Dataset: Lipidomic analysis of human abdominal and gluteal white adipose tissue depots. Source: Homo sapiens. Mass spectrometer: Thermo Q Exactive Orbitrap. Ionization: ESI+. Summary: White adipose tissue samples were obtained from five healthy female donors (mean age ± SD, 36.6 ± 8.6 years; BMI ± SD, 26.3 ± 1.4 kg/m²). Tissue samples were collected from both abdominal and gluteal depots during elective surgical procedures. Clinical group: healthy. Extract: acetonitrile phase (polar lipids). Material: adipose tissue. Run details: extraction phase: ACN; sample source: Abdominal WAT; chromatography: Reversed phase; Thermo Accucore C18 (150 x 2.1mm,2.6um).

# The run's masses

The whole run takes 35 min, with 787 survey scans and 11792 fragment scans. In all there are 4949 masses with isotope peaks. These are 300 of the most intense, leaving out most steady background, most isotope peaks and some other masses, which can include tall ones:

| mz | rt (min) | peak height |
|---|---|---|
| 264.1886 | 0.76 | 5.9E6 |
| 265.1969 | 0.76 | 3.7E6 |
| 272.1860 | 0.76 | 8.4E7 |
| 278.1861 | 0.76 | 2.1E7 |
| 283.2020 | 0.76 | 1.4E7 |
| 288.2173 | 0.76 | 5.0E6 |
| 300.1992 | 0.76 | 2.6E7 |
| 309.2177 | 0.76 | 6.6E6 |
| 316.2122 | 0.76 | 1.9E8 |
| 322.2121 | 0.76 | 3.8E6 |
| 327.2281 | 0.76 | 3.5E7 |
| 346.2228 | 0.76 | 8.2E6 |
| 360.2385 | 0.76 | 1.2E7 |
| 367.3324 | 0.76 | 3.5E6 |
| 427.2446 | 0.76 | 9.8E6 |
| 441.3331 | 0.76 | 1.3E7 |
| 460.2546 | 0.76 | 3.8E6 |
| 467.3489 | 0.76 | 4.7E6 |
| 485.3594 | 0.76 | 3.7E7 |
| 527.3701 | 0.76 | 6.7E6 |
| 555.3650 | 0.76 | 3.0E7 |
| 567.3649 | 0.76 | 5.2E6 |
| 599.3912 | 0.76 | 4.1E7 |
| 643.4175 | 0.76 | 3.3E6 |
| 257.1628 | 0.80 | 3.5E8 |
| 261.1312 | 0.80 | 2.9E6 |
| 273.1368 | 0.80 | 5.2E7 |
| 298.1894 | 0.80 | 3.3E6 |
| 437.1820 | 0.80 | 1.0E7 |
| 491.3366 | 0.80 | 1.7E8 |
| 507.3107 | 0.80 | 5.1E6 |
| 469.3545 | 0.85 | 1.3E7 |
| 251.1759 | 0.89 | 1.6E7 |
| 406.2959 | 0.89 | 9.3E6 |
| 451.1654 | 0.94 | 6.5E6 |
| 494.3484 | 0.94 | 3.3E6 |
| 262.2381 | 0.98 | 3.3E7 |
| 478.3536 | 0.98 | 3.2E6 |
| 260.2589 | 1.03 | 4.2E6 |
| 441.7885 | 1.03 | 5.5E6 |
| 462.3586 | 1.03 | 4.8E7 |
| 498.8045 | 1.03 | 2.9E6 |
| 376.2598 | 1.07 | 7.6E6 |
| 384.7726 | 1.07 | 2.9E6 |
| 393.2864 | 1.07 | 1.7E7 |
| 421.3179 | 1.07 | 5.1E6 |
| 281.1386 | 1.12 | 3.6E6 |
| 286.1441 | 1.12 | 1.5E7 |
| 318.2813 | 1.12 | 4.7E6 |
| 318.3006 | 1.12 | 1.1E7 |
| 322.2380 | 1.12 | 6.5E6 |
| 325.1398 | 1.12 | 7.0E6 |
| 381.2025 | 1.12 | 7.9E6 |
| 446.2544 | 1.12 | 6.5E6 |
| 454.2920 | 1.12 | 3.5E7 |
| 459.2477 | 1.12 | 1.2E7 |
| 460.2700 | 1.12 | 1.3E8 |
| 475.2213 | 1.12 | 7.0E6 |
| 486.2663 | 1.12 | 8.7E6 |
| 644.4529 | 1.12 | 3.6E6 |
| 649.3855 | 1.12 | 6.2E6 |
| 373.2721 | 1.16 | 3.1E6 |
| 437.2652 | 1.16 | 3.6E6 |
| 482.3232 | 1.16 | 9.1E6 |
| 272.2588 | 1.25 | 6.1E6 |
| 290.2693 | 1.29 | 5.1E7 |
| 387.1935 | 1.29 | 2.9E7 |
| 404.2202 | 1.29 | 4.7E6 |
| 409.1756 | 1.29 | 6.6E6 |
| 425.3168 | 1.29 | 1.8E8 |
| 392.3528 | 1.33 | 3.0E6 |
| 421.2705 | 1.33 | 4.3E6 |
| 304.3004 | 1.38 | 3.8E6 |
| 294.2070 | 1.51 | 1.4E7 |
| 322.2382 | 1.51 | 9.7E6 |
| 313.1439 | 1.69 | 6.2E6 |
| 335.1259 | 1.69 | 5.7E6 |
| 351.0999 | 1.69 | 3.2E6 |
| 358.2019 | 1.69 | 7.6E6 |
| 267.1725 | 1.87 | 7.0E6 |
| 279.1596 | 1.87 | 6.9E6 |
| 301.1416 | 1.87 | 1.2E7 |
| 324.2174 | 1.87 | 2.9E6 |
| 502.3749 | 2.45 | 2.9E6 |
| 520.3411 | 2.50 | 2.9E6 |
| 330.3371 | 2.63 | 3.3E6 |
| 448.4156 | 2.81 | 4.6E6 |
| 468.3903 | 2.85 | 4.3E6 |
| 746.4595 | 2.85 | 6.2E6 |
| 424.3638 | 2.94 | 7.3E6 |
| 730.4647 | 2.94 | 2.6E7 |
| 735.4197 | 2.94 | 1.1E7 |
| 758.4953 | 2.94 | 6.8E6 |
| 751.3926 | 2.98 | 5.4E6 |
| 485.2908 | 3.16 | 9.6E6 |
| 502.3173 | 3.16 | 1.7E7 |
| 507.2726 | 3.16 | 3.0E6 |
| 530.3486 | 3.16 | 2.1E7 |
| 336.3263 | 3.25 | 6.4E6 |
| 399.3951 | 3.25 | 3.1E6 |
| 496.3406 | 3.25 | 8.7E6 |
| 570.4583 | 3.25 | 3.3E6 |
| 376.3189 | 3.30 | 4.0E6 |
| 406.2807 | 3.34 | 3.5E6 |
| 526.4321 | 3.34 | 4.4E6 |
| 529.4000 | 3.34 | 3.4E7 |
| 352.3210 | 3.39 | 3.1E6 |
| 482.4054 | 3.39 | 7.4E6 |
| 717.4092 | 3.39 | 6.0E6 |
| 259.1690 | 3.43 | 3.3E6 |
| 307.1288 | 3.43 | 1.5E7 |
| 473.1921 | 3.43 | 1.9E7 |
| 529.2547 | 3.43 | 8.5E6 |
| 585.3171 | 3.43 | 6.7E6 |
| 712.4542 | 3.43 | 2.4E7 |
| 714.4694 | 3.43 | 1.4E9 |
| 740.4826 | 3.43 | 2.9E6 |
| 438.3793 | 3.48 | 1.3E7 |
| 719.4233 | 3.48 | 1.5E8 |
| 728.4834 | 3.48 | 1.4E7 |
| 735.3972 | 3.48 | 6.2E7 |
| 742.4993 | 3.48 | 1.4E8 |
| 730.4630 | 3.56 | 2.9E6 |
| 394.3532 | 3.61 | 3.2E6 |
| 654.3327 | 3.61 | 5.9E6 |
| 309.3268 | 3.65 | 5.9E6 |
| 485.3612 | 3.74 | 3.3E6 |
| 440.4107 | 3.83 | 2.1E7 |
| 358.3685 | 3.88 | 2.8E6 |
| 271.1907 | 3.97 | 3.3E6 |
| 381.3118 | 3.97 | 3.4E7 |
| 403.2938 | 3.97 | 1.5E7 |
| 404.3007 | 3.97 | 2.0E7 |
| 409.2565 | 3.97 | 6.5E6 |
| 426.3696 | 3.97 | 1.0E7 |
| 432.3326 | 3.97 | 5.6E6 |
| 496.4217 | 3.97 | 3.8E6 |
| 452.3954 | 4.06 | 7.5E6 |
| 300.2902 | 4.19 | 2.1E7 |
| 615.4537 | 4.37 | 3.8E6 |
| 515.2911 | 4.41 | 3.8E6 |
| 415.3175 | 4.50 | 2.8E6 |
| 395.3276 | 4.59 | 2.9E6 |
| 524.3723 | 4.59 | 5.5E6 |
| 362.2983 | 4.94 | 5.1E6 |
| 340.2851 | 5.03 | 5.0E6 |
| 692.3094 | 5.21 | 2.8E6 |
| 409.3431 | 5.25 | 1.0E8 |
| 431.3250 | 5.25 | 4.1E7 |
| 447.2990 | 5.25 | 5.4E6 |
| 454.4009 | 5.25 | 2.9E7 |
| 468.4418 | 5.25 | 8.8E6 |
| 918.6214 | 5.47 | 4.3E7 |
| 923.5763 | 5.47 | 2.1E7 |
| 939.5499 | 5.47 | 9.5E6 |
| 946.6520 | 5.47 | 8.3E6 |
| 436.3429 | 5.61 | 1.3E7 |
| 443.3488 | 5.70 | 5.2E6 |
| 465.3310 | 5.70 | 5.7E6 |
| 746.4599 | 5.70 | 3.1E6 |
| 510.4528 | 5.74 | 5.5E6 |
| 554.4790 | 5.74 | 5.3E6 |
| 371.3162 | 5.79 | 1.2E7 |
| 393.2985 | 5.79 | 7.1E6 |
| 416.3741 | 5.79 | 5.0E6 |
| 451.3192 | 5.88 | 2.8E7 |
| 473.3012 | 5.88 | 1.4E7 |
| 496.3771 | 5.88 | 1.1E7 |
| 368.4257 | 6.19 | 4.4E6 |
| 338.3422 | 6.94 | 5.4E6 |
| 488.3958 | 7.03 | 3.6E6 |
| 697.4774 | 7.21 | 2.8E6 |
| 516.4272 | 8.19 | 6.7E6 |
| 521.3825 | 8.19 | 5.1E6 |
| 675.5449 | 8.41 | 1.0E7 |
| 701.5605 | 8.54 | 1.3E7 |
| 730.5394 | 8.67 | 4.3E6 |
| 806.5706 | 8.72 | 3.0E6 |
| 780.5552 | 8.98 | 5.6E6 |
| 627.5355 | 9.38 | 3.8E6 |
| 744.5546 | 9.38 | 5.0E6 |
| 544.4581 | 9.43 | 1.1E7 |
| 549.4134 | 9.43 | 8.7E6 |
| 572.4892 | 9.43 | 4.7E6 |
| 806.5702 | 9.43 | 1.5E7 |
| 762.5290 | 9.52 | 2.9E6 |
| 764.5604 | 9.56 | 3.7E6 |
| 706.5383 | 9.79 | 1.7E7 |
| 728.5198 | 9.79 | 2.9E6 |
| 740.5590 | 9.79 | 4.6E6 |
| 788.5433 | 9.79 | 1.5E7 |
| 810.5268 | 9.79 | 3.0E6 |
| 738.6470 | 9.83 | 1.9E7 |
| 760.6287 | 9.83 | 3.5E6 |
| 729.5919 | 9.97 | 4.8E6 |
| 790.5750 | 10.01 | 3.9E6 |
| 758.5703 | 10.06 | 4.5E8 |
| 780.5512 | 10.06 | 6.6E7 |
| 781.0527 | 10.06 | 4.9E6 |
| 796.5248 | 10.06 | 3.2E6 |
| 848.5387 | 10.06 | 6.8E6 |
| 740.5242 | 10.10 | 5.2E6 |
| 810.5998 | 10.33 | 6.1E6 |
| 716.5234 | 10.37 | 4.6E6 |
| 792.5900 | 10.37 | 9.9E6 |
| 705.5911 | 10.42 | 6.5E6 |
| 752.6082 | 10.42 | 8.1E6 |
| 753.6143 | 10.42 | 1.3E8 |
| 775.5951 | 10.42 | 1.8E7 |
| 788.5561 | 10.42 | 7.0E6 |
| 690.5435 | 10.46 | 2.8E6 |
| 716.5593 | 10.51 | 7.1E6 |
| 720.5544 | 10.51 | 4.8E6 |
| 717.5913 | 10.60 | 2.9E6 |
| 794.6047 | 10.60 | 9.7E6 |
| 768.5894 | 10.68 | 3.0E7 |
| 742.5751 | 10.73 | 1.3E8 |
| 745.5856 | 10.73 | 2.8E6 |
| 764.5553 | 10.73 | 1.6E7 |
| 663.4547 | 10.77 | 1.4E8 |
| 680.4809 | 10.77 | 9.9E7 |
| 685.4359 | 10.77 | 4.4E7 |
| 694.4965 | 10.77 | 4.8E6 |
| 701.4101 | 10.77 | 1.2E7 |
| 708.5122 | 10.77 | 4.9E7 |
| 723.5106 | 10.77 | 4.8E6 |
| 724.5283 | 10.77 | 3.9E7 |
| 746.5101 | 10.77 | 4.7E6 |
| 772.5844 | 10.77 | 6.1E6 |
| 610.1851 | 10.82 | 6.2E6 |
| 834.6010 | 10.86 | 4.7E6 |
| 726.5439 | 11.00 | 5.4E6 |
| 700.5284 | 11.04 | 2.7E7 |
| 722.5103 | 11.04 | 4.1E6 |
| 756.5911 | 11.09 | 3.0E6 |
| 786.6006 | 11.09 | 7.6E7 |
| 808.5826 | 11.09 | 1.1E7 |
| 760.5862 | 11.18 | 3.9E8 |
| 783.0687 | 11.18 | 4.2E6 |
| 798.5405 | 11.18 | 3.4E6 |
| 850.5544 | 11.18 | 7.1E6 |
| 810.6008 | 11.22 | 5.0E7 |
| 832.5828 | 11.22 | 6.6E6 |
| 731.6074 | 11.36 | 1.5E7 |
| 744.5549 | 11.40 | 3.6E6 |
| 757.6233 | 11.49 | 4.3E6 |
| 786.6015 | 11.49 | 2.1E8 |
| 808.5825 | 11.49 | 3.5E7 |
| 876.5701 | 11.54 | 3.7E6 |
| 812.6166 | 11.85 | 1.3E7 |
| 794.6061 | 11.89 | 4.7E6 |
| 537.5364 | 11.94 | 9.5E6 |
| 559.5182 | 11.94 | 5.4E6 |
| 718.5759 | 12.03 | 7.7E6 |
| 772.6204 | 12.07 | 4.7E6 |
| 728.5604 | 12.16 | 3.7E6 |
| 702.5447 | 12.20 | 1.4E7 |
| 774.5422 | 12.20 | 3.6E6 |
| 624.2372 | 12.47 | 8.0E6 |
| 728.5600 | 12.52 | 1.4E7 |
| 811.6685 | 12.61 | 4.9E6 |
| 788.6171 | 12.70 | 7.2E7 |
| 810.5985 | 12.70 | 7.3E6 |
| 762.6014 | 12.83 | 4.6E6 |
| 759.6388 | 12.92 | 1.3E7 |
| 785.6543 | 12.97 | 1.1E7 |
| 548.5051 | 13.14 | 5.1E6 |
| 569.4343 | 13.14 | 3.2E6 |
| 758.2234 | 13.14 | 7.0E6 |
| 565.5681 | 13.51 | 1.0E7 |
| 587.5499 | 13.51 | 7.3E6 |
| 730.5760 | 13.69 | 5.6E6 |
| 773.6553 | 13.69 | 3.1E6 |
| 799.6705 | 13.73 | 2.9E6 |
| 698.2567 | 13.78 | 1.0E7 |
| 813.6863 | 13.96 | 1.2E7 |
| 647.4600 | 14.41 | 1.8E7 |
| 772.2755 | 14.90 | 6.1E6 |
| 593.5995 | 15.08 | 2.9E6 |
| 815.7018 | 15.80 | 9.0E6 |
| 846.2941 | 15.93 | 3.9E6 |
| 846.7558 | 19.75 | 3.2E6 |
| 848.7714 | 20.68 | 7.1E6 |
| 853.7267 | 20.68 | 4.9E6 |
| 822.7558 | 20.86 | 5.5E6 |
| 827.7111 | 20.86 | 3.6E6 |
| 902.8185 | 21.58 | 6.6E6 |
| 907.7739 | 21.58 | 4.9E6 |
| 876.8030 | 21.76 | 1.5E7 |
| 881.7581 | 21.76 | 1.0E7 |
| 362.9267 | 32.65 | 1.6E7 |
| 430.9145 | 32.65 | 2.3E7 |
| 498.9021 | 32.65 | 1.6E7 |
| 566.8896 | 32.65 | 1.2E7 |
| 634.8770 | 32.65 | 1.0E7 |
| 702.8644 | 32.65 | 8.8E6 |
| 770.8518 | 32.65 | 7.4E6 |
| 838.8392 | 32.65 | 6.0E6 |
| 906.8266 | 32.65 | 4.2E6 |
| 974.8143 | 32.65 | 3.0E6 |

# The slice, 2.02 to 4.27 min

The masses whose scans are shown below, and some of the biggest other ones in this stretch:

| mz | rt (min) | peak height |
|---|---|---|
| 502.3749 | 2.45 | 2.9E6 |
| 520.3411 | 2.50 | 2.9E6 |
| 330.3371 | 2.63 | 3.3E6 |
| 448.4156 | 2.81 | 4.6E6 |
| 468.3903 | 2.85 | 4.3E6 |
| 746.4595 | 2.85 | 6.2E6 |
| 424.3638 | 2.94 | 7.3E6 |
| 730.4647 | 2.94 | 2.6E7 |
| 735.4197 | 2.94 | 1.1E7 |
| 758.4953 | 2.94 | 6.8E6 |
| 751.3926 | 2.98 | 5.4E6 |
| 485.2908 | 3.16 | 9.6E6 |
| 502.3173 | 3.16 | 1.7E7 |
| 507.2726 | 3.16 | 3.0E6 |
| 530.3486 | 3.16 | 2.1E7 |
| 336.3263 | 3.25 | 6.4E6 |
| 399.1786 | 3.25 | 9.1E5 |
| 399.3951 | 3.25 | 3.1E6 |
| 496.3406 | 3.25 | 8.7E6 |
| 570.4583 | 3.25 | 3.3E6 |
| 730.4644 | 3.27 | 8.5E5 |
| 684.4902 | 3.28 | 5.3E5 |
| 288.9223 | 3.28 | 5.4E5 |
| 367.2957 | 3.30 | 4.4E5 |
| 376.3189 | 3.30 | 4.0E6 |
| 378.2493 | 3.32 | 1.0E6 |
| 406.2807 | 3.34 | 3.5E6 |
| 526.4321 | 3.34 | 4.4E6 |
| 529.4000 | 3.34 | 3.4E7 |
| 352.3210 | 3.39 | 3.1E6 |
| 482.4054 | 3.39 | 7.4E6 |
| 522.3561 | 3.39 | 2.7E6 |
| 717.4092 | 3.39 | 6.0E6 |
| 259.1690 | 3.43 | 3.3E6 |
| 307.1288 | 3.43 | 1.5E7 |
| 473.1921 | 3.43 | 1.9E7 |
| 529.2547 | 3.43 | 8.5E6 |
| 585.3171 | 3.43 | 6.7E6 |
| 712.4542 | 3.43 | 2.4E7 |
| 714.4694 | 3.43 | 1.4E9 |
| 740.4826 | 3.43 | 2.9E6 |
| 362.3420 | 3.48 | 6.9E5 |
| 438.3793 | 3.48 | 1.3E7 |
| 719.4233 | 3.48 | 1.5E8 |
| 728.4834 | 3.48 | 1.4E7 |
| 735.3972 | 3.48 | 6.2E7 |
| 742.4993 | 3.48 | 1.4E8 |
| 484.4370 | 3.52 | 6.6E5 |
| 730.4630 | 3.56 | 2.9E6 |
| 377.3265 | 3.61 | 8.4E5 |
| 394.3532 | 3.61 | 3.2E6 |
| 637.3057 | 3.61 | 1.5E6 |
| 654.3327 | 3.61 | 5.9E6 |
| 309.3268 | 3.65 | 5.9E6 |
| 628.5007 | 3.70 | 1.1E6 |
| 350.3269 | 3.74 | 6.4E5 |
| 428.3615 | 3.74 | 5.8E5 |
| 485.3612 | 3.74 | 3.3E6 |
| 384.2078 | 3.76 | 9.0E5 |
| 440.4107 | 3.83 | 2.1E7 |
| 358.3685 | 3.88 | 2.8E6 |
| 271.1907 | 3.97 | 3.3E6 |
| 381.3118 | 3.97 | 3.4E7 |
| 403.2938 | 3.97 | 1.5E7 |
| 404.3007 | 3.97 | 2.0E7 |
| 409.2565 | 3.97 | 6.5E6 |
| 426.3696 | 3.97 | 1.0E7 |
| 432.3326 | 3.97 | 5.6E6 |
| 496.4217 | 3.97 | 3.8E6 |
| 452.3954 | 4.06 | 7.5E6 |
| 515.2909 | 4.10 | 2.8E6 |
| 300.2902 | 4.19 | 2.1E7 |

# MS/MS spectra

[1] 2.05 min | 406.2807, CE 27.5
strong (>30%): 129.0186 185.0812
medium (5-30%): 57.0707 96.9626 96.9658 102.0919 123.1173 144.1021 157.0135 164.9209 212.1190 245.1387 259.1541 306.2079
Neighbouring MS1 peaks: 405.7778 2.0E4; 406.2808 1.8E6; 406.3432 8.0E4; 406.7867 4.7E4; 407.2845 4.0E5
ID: The ion is C20H40NO7+. Class: Carboxylic acids and derivatives.
Fragment ions: m/z 306.2079 C18H28NO3+; m/z 259.1541 C13H23O5+ (C7H17NO2 lost); m/z 245.1387 C12H21O5+ (C8H19NO2 lost); m/z 185.0812 C9H13O4+; m/z 157.0135 C6H5O5+; m/z 129.0186 C5H5O4+; m/z 123.1173 C9H15+; m/z 57.0707 C4H9+

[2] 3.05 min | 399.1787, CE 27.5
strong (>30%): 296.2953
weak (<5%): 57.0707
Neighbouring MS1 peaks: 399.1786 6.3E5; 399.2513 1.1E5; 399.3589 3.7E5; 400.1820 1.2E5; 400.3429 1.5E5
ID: The ion is C18H32KO7+. This ion alone may not settle the call. Some main peaks are unassigned, so the spectrum may be mixed. The spectrum may be mixed.

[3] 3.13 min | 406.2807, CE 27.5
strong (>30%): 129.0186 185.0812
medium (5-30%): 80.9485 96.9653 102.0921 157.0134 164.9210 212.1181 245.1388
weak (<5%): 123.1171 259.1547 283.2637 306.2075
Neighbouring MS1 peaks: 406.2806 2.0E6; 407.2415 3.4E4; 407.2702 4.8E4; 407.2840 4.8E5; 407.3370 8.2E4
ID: [M+NH4]+ of C20H36O7; a weak lead is CCCCCCOC(=O)C(O)(CC(=O)OCCCC)CC(=O)OCCCC or something close to it. Class: Carboxylic acids and derivatives.
Fragment ions: m/z 283.2637 C18H35O2+ (C2H5NO5 lost); m/z 259.1547 C13H23O5+ (C7H17NO2 lost); m/z 245.1388 C12H21O5+ (C8H19NO2 lost); m/z 185.0812 C9H13O4+; m/z 157.0134 C6H5O5+; m/z 129.0186 C5H5O4+
Possible structures for C20H36O7 [M+NH4]+ (probability): CCCCCCOC(=O)C(O)(CC(=O)OCCCC)CC(=O)OCCCC, p=41%; CCCCCCOC(=O)CC(O)(CC(=O)OCCCC)C(=O)OCCCC (in silico), p=7%; none of these, p=52%

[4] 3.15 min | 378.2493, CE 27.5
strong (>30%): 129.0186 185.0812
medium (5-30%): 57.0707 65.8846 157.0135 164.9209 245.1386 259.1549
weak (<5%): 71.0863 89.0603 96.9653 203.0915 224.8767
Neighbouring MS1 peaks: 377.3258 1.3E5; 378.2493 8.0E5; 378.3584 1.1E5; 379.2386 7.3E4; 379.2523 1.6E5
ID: [M+NH4]+ of C18H32O7, probably Tributyl citrate, CCCCOC(=O)CC(O)(CC(=O)OCCCC)C(=O)OCCCC. Class: Carboxylic acids and derivatives.
Fragment ions: m/z 259.1549 C13H23O5+ (C5H13NO2 lost); m/z 245.1386 C12H21O5+ from *C(O)(CC(=O)OCCCC)C(=O)OCCCC; m/z 185.0812 C9H13O4+; m/z 157.0135 C6H5O5+; m/z 129.0186 C5H5O4+; m/z 57.0707 C4H9+ from *CCCC
Possible structures for C18H32O7 [M+NH4]+ (probability): Tributyl citrate, CCCCOC(=O)CC(O)(CC(=O)OCCCC)C(=O)OCCCC, p=72%; tris(2-methylpropyl) 2-hydroxypropane-1,2,3-tricarboxylate, CC(C)COC(=O)CC(O)(CC(=O)OCC(C)C)C(=O)OCC(C)C, p=5%; dibutyl 2-(1-butylperoxyethenyl)-2-hydroxybutanedioate, C=C(OOCCCC)C(O)(CC(=O)OCCCC)C(=O)OCCCC, p=3%; none of these, p=20%

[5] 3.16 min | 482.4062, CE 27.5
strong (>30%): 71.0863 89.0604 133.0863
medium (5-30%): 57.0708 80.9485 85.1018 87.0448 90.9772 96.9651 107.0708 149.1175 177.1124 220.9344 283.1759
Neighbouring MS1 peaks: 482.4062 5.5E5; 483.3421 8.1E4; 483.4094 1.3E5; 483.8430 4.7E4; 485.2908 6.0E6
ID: C25H56NO7+; most likely C25H52O7 as [M+NH4]+. No structure assigned.
Fragment ions: m/z 283.1759 C12H27O7+ (C13H29N lost); m/z 149.1175 C7H17O3+; m/z 107.0708 C4H11O3+; m/z 87.0448 C4H7O2+; m/z 85.1018 C6H13+; m/z 71.0863 C5H11+; m/z 57.0708 C4H9+
Possible structures for C25H52O7 [M+NH4]+ (probability): CCCCCCCCCCCCCOCCOCCOCCOCCOCCOCCO, p=23%; CCCCCCCCCCCC(C)OCCOCCOCCOCCOCCOCCO (in silico), p=6%; none of these, p=71%

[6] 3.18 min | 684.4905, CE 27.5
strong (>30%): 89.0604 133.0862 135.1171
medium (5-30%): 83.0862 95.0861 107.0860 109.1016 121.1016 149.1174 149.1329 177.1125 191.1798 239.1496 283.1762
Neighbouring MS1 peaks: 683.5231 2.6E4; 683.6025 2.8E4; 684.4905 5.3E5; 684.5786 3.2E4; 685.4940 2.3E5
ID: C34H70NO12+; most likely C34H66O12 as [M+NH4]+. No structure assigned.
Fragment ions: m/z 283.1762 C12H27O7+; m/z 239.1496 C10H23O6+; m/z 191.1798 C14H23+; m/z 177.1125 C8H17O4+; m/z 149.1329 C11H17+; m/z 149.1174 C7H17O3+; m/z 135.1171 C10H15+; m/z 133.0862 C6H13O3+; m/z 121.1016 C9H13+; m/z 109.1016 C8H13+; m/z 107.0860 C8H11+; m/z 95.0861 C7H11+; m/z 89.0604 C4H9O2+; m/z 83.0862 C6H11+
Possible structures for C34H66O12 [M+NH4]+ (probability): CC(C)CC(C)(C#CC(C)(CC(C)C)OCCOCCOCCOCCOCCO)OCCOCCOCCOCCOCCO, p=35%; none of these, p=65%

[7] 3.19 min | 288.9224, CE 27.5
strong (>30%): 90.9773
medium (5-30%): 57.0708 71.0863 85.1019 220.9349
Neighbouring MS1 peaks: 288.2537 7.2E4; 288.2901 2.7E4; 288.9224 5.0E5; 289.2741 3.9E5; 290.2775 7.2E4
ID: Likely inorganic or metal-containing ion.

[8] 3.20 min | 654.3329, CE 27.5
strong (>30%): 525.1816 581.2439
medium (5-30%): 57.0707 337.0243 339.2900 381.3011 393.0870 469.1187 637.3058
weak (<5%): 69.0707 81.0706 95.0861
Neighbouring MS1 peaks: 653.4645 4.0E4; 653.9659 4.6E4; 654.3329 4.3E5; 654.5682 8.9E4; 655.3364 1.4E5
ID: Best ion formula, uncertain: C33H54NO8P2+.
Fragment ions: m/z 581.2439 C29H43O8P2+ (C4H11N lost); m/z 525.1816 C25H35O8P2+ (C8H19N lost); m/z 469.1187 C21H27O8P2+ (C12H27N lost); m/z 393.0870 C15H23O8P2+; m/z 381.3011 C23H41O4+; m/z 339.2900 C21H39O3+; m/z 337.0243 C11H15O8P2+; m/z 95.0861 C7H11+; m/z 57.0707 C4H9+
Possible structures for C33H50O8P2 [M+NH4]+ (probability): CC(C)(C)c1ccc(OP2(=O)OCC3(CO2)COP(=O)(Oc2ccc(C(C)(C)C)cc2C(C)(C)C)OC3)c(C(C)(C)C)c1, p=28%; none of these, p=72%

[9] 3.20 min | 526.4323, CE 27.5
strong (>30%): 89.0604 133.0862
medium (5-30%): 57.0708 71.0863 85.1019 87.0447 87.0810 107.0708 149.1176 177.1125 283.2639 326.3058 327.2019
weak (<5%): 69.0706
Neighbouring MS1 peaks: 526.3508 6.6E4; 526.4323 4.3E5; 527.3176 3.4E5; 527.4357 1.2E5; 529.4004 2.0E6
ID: C27H60NO8+; most likely C27H56O8 as [M+NH4]+. No structure assigned. Class: Organooxygen compounds.
Fragment ions: m/z 327.2019 C14H31O8+ (C13H29N lost); m/z 283.2639 C18H35O2+; m/z 149.1176 C7H17O3+; m/z 107.0708 C4H11O3+; m/z 87.0810 C5H11O+; m/z 87.0447 C4H7O2+; m/z 85.1019 C6H13+; m/z 71.0863 C5H11+; m/z 69.0706 C5H9+; m/z 57.0708 C4H9+
Possible structures for C27H56O8 [M+NH4]+ (probability): CCCCCCCCCCCCCOCCOCCOCCOCCOCCOCCOCCO, p=13%; CC(C)CCCCCCCCCCOCCOCCOCCOCCOCCOCCOCCO, p=7%; CCCCCCCCCCCC(C)OCCOCCOCCOCCOCCOCCOCCO (in silico), p=4%; none of these, p=76%

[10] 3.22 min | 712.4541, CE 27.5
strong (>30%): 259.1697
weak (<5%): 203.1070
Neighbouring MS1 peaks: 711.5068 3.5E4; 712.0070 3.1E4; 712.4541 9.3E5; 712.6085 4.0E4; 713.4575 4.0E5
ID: Best ion formula, uncertain: C40H62N3O8+. This ion alone may not settle the call.
Fragment ions: m/z 259.1697 C17H23O2+

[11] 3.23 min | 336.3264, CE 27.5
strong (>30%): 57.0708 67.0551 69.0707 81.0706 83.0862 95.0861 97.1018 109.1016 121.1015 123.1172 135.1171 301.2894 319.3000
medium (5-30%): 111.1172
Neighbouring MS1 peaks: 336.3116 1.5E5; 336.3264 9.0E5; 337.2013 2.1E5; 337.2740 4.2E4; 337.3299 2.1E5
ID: The ion is C22H42NO+.
Fragment ions: m/z 319.3000 C22H39O+ (NH3 lost); m/z 301.2894 C22H37+ (H2O + NH3 lost); m/z 135.1171 C10H15+; m/z 123.1172 C9H15+; m/z 121.1015 C9H13+; m/z 111.1172 C8H15+; m/z 109.1016 C8H13+; m/z 97.1018 C7H13+; m/z 95.0861 C7H11+; m/z 83.0862 C6H11+; m/z 81.0706 C6H9+; m/z 69.0707 C5H9+; m/z 67.0551 C5H7+; m/z 57.0708 C4H9+

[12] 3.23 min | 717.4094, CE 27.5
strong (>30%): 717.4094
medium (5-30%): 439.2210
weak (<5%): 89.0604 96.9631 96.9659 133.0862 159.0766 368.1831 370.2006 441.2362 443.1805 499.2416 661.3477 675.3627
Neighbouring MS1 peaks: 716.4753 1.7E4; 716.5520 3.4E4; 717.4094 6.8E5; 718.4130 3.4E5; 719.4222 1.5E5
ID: Neutral losses: C4H8 to 661.3477. Fragments with one fitting formula: 159.0766 C6H11N2O3+, 133.0862 C6H13O3+, 89.0604 C4H9O2+.

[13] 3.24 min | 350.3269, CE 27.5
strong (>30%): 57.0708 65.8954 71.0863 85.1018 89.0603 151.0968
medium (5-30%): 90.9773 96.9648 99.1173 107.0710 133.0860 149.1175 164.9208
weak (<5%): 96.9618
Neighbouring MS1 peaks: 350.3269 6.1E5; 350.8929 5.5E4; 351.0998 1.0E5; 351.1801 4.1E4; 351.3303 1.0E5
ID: [M+NH4]+ of C19H40O4; a weak lead is 2-[2-(2-tridecoxyethoxy)ethoxy]ethanol, CCCCCCCCCCCCCOCCOCCOCCO or something close to it. Class: Organooxygen compounds.
Fragment ions: m/z 151.0968 C6H15O4+ (C13H29N lost); m/z 149.1175 C7H17O3+; m/z 107.0710 C4H11O3+; m/z 99.1173 C7H15+; m/z 85.1018 C6H13+; m/z 71.0863 C5H11+; m/z 57.0708 C4H9+

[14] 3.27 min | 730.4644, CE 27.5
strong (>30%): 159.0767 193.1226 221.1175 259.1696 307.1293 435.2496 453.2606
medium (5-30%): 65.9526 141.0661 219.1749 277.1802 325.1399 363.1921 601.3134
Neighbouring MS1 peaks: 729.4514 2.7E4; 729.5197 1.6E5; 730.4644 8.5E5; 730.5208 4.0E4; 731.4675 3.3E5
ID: C40H64N3O9+; most likely C40H60N2O9 as [M+NH4]+. No structure assigned. Class: Carboxylic acids and derivatives.
Fragment ions: m/z 601.3134 C32H45N2O9+ (C8H19N lost); m/z 453.2606 C23H37N2O7+; m/z 435.2496 C23H35N2O6+; m/z 363.1921 C19H27N2O5+; m/z 325.1399 C15H21N2O6+; m/z 307.1293 C15H19N2O5+; m/z 277.1802 C17H25O3+; m/z 259.1696 C17H23O2+; m/z 221.1175 C13H17O3+; m/z 219.1749 C15H23O+; m/z 193.1226 C12H17O2+; m/z 159.0767 C6H11N2O3+; m/z 141.0661 C6H9N2O2+
Possible structures for C40H60N2O9 [M+NH4]+ (probability): CC(C)(C)c1cc(CCC(=O)OCCNC(=O)C(=O)NCCOC(=O)CCc2cc(C(C)(C)C)c(O)c(C(C)(C)CO)c2)cc(C(C)(C)C)c1O (in silico), p=7%; CC(C)(C)c1cc(CCC(=O)OCCNC(=O)C(=O)NCCOC(=O)CCc2cc(C(C)(C)C)c(O)c(C(C)(C)C)c2O)cc(C(C)(C)C)c1O (in silico), p=4%; none of these, p=89%

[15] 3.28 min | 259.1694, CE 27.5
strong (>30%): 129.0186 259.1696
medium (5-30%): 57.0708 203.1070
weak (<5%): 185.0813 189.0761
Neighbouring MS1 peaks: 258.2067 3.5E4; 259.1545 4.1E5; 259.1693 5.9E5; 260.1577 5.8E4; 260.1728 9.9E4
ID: Appears at about the same time as scan 10, which has this ion among its fragments, so it may be a piece broken off in the ion source. Going by this scan only: Best ion formula, uncertain: C17H23O2+. May be an in-source fragment. Some main peaks are unassigned, so the spectrum may be mixed.

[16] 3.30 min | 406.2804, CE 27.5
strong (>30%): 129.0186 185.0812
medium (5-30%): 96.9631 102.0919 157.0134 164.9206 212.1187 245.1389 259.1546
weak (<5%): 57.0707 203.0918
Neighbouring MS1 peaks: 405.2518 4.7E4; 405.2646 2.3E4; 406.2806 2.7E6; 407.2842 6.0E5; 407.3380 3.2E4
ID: [M+NH4]+ of C20H36O7; a weak lead is CCCCCCOC(=O)C(O)(CC(=O)OCCCC)CC(=O)OCCCC or something close to it. Class: Carboxylic acids and derivatives.
Fragment ions: m/z 259.1546 C13H23O5+ (C7H17NO2 lost); m/z 245.1389 C12H21O5+ (C8H19NO2 lost); m/z 203.0918 C9H15O5+; m/z 185.0812 C9H13O4+; m/z 157.0134 C6H5O5+; m/z 129.0186 C5H5O4+; m/z 57.0707 C4H9+
Possible structures for C20H36O7 [M+NH4]+ (probability): CCCCCCOC(=O)C(O)(CC(=O)OCCCC)CC(=O)OCCCC, p=41%; CCCCCCOC(=O)CC(O)(CC(=O)OCCCC)C(=O)OCCCC (in silico), p=7%; none of these, p=52%

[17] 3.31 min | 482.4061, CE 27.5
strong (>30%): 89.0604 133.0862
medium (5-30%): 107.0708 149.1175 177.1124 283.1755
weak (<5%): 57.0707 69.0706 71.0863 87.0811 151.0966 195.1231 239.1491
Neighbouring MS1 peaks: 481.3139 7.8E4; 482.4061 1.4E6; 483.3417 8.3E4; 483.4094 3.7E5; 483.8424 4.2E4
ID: C25H56NO7+; most likely C25H52O7 as [M+NH4]+. No structure assigned. Class: Organooxygen compounds.
Fragment ions: m/z 283.1755 C12H27O7+ (C13H29N lost); m/z 239.1491 C10H23O6+; m/z 195.1231 C8H19O5+; m/z 149.1175 C7H17O3+; m/z 107.0708 C4H11O3+
Possible structures for C25H52O7 [M+NH4]+ (probability): CCCCCCCCCCCCCOCCOCCOCCOCCOCCOCCO, p=15%; CCCCCCCCCCCC(C)OCCOCCOCCOCCOCCOCCO (in silico), p=8%; none of these, p=77%

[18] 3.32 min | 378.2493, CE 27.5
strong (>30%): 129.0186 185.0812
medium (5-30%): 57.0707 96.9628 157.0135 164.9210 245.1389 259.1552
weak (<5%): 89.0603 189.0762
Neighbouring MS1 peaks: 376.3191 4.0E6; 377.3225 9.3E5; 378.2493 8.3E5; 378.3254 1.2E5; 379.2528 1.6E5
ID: [M+NH4]+ of C18H32O7, probably Tributyl citrate, CCCCOC(=O)CC(O)(CC(=O)OCCCC)C(=O)OCCCC. Class: Carboxylic acids and derivatives.
Fragment ions: m/z 259.1552 C13H23O5+ (C5H13NO2 lost); m/z 245.1389 C12H21O5+ from *C(O)(CC(=O)OCCCC)C(=O)OCCCC; m/z 185.0812 C9H13O4+; m/z 157.0135 C6H5O5+; m/z 129.0186 C5H5O4+; m/z 89.0603 C4H9O2+; m/z 57.0707 C4H9+ from *CCCC
Possible structures for C18H32O7 [M+NH4]+ (probability): Tributyl citrate, CCCCOC(=O)CC(O)(CC(=O)OCCCC)C(=O)OCCCC, p=72%; tris(2-methylpropyl) 2-hydroxypropane-1,2,3-tricarboxylate, CC(C)COC(=O)CC(O)(CC(=O)OCC(C)C)C(=O)OCC(C)C, p=5%; dibutyl 2-(1-butylperoxyethenyl)-2-hydroxybutanedioate, C=C(OOCCCC)C(O)(CC(=O)OCCCC)C(=O)OCCCC, p=3%; none of these, p=20%

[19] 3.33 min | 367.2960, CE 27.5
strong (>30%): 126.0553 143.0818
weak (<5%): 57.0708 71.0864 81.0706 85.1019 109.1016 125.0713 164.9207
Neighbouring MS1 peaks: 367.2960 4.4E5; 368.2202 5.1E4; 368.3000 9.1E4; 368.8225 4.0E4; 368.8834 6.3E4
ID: The ion is C21H39N2O3+.
Fragment ions: m/z 143.0818 C6H11N2O2+; m/z 126.0553 C6H8NO2+; m/z 125.0713 C6H9N2O+; m/z 57.0708 C4H9+

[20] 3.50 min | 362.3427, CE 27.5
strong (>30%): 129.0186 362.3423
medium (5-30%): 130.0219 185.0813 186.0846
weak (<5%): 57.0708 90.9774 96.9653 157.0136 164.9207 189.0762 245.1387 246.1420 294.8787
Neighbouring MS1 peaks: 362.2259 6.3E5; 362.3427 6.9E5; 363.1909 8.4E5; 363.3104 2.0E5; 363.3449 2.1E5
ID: Fragments with one fitting formula: 157.0136 C6H5O5+, 129.0186 C5H5O4+.

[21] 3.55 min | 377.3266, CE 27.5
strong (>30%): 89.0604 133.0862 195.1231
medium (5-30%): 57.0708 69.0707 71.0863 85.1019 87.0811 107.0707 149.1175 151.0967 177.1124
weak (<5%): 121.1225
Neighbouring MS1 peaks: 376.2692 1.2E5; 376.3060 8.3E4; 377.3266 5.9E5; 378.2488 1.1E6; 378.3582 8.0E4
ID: [M+H]+ of C21H44O5; a weak lead is 2-[2-[2-(2-tridecoxyethoxy)ethoxy]ethoxy]ethanol, CCCCCCCCCCCCCOCCOCCOCCOCCO or something close to it. Class: Organooxygen compounds.
Fragment ions: m/z 195.1231 C8H19O5+ (C13H26 lost); m/z 151.0967 C6H15O4+; m/z 149.1175 C7H17O3+; m/z 107.0707 C4H11O3+; m/z 87.0811 C5H11O+; m/z 85.1019 C6H13+; m/z 71.0863 C5H11+; m/z 69.0707 C5H9+; m/z 57.0708 C4H9+

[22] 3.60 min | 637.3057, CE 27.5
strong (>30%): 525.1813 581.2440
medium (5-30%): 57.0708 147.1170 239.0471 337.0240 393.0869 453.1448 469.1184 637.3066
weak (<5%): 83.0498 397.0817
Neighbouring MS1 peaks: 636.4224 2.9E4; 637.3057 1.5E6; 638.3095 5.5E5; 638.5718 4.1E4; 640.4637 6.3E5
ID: [M+H]+ of C33H50O8P2; best candidate, uncertain: CC(C)(C)c1ccc(OP2(=O)OCC3(CO2)COP(=O)(Oc2ccc(C(C)(C)C)cc2C(C)(C)C)OC3)c(C(C)(C)C)c1. Class: Organic phosphoric acids and derivatives.
Fragment ions: m/z 637.3066 precursor; m/z 581.2440 C29H43O8P2+ (C4H8 lost); m/z 525.1813 C25H35O8P2+ (C8H16 lost); m/z 469.1184 C21H27O8P2+ (C12H24 lost); m/z 393.0869 C15H23O8P2+; m/z 239.0471 C11H12O4P+; m/z 147.1170 C11H15+; m/z 83.0498 C5H7O+; m/z 57.0708 C4H9+
Possible structures for C33H50O8P2 [M+H]+ (probability): CC(C)(C)c1ccc(OP2(=O)OCC3(CO2)COP(=O)(Oc2ccc(C(C)(C)C)cc2C(C)(C)C)OC3)c(C(C)(C)C)c1, p=65%; none of these, p=35%

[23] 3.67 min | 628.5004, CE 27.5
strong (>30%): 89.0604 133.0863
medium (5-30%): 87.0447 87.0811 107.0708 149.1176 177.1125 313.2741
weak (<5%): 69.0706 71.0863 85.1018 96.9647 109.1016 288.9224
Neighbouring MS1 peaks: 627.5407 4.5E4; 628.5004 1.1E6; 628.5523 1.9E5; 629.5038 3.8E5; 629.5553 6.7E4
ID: C32H70NO10+; most likely C32H66O10 as [M+NH4]+. No structure assigned. Class: Organooxygen compounds.
Fragment ions: m/z 313.2741 C19H37O3+; m/z 177.1125 C8H17O4+; m/z 149.1176 C7H17O3+; m/z 133.0863 C6H13O3+; m/z 107.0708 C4H11O3+; m/z 89.0604 C4H9O2+; m/z 87.0811 C5H11O+; m/z 87.0447 C4H7O2+; m/z 69.0706 C5H9+
Possible structures for C32H66O10 [M+NH4]+ (probability): CCCCCCCCCCCCCCOCCOCCOCCOCCOCCOCCOCCOCCOCCO, p=46%; none of these, p=54%

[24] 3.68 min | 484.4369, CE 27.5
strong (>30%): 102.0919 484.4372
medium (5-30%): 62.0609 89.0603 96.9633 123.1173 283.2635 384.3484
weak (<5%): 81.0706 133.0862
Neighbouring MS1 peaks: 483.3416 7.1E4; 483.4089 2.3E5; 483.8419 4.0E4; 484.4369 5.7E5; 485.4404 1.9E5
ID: The ion is C29H58NO4+. Class: Fatty Acyls.
Fragment ions: m/z 484.4372 precursor; m/z 384.3484 C23H46NO3+ (C6H12O lost); m/z 283.2635 C18H35O2+; m/z 123.1173 C9H15+; m/z 102.0919 C5H12NO+; m/z 62.0609 C2H8NO+

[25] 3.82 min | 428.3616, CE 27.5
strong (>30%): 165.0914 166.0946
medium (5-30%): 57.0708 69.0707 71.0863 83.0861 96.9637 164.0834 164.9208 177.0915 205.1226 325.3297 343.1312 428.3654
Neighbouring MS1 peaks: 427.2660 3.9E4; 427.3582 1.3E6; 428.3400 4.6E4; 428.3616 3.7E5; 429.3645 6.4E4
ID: C29H47O2+; most likely C29H46O2 as [M+H]+. No structure assigned. Class: Prenol lipids. What was isolated is the M+1 isotope of that ion.

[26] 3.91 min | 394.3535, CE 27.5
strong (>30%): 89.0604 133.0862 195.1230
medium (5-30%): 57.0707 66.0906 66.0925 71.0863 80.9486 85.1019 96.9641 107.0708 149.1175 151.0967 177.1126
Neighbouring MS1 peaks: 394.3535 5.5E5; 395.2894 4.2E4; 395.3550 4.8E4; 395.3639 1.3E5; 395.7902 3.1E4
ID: This mass peaks at the same time as that of scan 21, and together they fit one molecule, C21H44O5, as [M+H]+ there and [M+NH4]+ here. That would make the ion C21H48NO5+.
Fragment ions: m/z 195.1230 C8H19O5+ (C13H29N lost); m/z 151.0967 C6H15O4+; m/z 149.1175 C7H17O3+; m/z 107.0708 C4H11O3+; m/z 85.1019 C6H13+; m/z 71.0863 C5H11+; m/z 57.0707 C4H9+
Possible structures for C21H44O5 [M+NH4]+ (probability): 2-[2-[2-(2-tridecoxyethoxy)ethoxy]ethoxy]ethanol, CCCCCCCCCCCCCOCCOCCOCCOCCO, p=9%; 2-[2-[2-(2-tridecan-7-yloxyethoxy)ethoxy]ethoxy]ethanol, CCCCCCC(CCCCCC)OCCOCCOCCOCCO, p=6%; CCCCCCCCCCCC(C)OCCOCCOCCOCCO (in silico), p=4%; none of these, p=81%

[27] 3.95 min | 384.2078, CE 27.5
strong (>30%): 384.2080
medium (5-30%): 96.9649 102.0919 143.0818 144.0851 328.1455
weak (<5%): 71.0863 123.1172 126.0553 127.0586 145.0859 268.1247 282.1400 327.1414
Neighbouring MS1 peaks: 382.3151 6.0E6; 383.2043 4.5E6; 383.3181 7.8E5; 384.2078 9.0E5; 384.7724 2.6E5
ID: The ion is C18H32NaO7+. What was isolated is the M+1 isotope of that ion.

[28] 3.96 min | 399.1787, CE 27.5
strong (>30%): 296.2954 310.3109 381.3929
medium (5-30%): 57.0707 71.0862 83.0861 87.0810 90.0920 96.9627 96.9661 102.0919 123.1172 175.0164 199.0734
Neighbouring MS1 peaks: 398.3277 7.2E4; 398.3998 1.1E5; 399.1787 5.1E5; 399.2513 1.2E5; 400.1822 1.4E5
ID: The ion is C18H32KO7+. This ion alone may not settle the call. Some main peaks are unassigned, so the spectrum may be mixed.

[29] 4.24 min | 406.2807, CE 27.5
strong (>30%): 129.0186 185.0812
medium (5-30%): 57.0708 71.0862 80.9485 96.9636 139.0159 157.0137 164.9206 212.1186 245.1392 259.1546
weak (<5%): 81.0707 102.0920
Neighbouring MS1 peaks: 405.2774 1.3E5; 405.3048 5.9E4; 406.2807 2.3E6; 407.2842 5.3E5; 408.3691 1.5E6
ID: [M+NH4]+ of C20H36O7; a weak lead is CCCCCCOC(=O)C(O)(CC(=O)OCCCC)CC(=O)OCCCC or something close to it. Class: Carboxylic acids and derivatives.
Fragment ions: m/z 259.1546 C13H23O5+ (C7H17NO2 lost); m/z 245.1392 C12H21O5+ (C8H19NO2 lost); m/z 185.0812 C9H13O4+; m/z 157.0137 C6H5O5+; m/z 129.0186 C5H5O4+; m/z 71.0862 C5H11+; m/z 57.0708 C4H9+
Possible structures for C20H36O7 [M+NH4]+ (probability): CCCCCCOC(=O)C(O)(CC(=O)OCCCC)CC(=O)OCCCC, p=41%; CCCCCCOC(=O)CC(O)(CC(=O)OCCCC)C(=O)OCCCC (in silico), p=7%; none of these, p=52%

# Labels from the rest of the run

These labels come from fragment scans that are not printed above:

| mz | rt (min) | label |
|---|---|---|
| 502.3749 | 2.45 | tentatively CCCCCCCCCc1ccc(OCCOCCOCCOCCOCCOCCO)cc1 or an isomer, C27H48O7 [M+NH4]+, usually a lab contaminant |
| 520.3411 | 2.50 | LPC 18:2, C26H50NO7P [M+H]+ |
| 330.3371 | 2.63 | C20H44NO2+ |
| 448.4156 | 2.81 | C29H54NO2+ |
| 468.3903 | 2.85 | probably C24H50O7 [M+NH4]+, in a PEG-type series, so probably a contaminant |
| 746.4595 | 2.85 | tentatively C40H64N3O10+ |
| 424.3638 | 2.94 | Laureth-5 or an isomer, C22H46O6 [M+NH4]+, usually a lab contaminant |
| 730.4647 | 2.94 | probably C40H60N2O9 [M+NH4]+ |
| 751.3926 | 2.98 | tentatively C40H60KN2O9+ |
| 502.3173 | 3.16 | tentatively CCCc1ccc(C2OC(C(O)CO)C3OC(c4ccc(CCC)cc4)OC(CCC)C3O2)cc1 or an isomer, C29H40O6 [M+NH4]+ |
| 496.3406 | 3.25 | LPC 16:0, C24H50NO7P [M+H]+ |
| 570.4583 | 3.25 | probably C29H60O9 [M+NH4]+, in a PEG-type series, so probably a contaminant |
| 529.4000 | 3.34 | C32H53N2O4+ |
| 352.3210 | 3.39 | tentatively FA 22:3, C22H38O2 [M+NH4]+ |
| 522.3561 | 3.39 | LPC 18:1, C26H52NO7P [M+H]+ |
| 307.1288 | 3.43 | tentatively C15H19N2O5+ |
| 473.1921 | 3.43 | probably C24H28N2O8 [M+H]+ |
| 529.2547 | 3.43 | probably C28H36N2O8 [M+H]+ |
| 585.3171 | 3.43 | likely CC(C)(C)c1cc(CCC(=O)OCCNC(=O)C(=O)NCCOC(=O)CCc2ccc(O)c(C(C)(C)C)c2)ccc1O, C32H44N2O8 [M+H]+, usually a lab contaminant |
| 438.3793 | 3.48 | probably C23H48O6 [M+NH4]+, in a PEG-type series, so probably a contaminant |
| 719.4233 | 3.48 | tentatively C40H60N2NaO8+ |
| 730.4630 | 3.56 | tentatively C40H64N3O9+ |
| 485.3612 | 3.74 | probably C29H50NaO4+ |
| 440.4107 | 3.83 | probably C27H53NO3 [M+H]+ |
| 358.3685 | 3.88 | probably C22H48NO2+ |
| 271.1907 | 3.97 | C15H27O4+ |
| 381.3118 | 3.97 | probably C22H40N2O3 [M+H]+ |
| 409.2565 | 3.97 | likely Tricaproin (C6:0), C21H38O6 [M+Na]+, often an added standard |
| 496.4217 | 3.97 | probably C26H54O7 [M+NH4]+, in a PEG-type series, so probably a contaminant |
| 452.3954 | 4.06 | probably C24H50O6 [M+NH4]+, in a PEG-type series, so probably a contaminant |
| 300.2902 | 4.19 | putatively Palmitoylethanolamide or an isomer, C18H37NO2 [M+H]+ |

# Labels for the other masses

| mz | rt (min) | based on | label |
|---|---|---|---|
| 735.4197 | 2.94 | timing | probably [M+Na]+ of the molecule that gives 730.4647 (C40H60N2O9) |
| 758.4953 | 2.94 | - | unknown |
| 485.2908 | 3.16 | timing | probably [M+H]+ of the molecule that gives 502.3173 (C29H40O6) |
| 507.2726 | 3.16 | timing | probably [M+Na]+ of the molecule that gives 502.3173 (C29H40O6) |
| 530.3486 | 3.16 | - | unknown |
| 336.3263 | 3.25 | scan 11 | C22H42NO+ |
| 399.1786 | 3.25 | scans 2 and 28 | probably C18H32KO7+ (the spectrum may be mixed) |
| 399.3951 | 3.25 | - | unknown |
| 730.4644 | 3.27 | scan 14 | probably C40H60N2O9 [M+NH4]+ |
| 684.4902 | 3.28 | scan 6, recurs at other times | probably C34H66O12 [M+NH4]+ (perhaps background, or a peak's tail) |
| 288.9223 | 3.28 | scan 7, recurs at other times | probably an inorganic or metal-containing ion (perhaps background, or a peak's tail) |
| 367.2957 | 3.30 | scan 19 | C21H39N2O3+ |
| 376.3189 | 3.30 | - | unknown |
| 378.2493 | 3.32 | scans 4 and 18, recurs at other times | likely Tributyl citrate, C18H32O7 [M+NH4]+, usually a lab contaminant (perhaps background, or a peak's tail) |
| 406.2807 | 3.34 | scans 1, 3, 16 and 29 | tentatively CCCCCCOC(=O)C(O)(CC(=O)OCCCC)CC(=O)OCCCC or an isomer, C20H36O7 [M+NH4]+, usually a lab contaminant |
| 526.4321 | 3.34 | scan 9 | probably C27H56O8 [M+NH4]+, in a PEG-type series, so probably a contaminant |
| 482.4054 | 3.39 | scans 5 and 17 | probably C25H52O7 [M+NH4]+, in a PEG-type series, so probably a contaminant |
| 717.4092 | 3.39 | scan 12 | unknown |
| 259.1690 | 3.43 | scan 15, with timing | C17H23O2+, probably an in-source fragment of the molecule that gives 712.4542 (tentatively C40H62N3O8+) |
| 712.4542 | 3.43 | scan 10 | tentatively C40H62N3O8+ |
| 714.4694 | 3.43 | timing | probably [M+NH4]+ of the molecule that gives 719.4233 (tentatively C40H60N2O8) |
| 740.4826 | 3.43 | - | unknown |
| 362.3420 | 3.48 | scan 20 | unknown |
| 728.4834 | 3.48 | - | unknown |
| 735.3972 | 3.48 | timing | probably [M+K]+ of the molecule that gives 719.4233 (tentatively C40H60N2O8) |
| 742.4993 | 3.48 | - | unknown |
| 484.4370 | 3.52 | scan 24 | C29H58NO4+ |
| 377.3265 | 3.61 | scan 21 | tentatively 2-[2-[2-(2-tridecoxyethoxy)ethoxy]ethoxy]ethanol or an isomer, C21H44O5 [M+H]+, usually a lab contaminant |
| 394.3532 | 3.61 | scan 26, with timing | probably [M+NH4]+ of the molecule that gives 377.3265 (C21H44O5), usually a lab contaminant |
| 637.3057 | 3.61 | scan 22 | tentatively CC(C)(C)c1ccc(OP2(=O)OCC3(CO2)COP(=O)(Oc2ccc(C(C)(C)C)cc2C(C)(C)C)OC3)c(C(C)(C)C)c1, C33H50O8P2 [M+H]+, usually a lab contaminant |
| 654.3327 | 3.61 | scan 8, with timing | probably [M+NH4]+ of the molecule that gives 637.3057 (C33H50O8P2), usually a lab contaminant |
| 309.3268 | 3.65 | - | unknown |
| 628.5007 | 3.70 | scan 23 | probably C32H66O10 [M+NH4]+, in a PEG-type series, so probably a contaminant |
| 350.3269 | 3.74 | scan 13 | tentatively 2-[2-(2-tridecoxyethoxy)ethoxy]ethanol or an isomer, C19H40O4 [M+NH4]+, usually a lab contaminant |
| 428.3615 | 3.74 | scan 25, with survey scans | probably an isotope peak of 427.3581 |
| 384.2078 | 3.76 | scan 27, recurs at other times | perhaps an isotope peak of C18H32NaO7+ (perhaps background, or a peak's tail) |
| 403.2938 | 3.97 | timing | probably [M+Na]+ of the molecule that gives 381.3118 (C22H40N2O3) |
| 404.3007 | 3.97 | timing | probably [M+NH4]+ of the molecule that gives 409.2565 (likely Tricaproin (C6:0)), often an added standard |
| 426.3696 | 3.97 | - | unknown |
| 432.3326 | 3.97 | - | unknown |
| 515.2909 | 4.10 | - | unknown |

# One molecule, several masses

- At 2.94 min, 2 masses probably come from one molecule, C40H60N2O9: 730.4647 [M+NH4]+ and 735.4197 [M+Na]+.
- At 3.16 min, 3 masses probably come from one molecule, tentatively CCCc1ccc(C2OC(C(O)CO)C3OC(c4ccc(CCC)cc4)OC(CCC)C3O2)cc1 or an isomer (C29H40O6): 502.3173 [M+NH4]+, 485.2908 [M+H]+ and 507.2726 [M+Na]+.
- At 3.48 min, 3 masses probably come from one molecule, C40H60N2O8: 719.4233 [M+Na]+, 714.4694 [M+NH4]+ and 735.3972 [M+K]+.
- At 3.61 min, 2 masses probably come from one molecule, tentatively CC(C)(C)c1ccc(OP2(=O)OCC3(CO2)COP(=O)(Oc2ccc(C(C)(C)C)cc2C(C)(C)C)OC3)c(C(C)(C)C)c1 (C33H50O8P2), usually a lab contaminant: 637.3057 [M+H]+ and 654.3327 [M+NH4]+.
- At 3.61 min, 2 masses probably come from one molecule, tentatively 2-[2-[2-(2-tridecoxyethoxy)ethoxy]ethoxy]ethanol or an isomer (C21H44O5), usually a lab contaminant: 377.3265 [M+H]+ and 394.3532 [M+NH4]+.
- At 3.97 min, 2 masses probably come from one molecule, likely Tricaproin (C6:0) (C21H38O6), often an added standard: 409.2565 [M+Na]+ and 404.3007 [M+NH4]+.
- At 3.97 min, 2 masses probably come from one molecule, C22H40N2O3: 381.3118 [M+H]+ and 403.2938 [M+Na]+.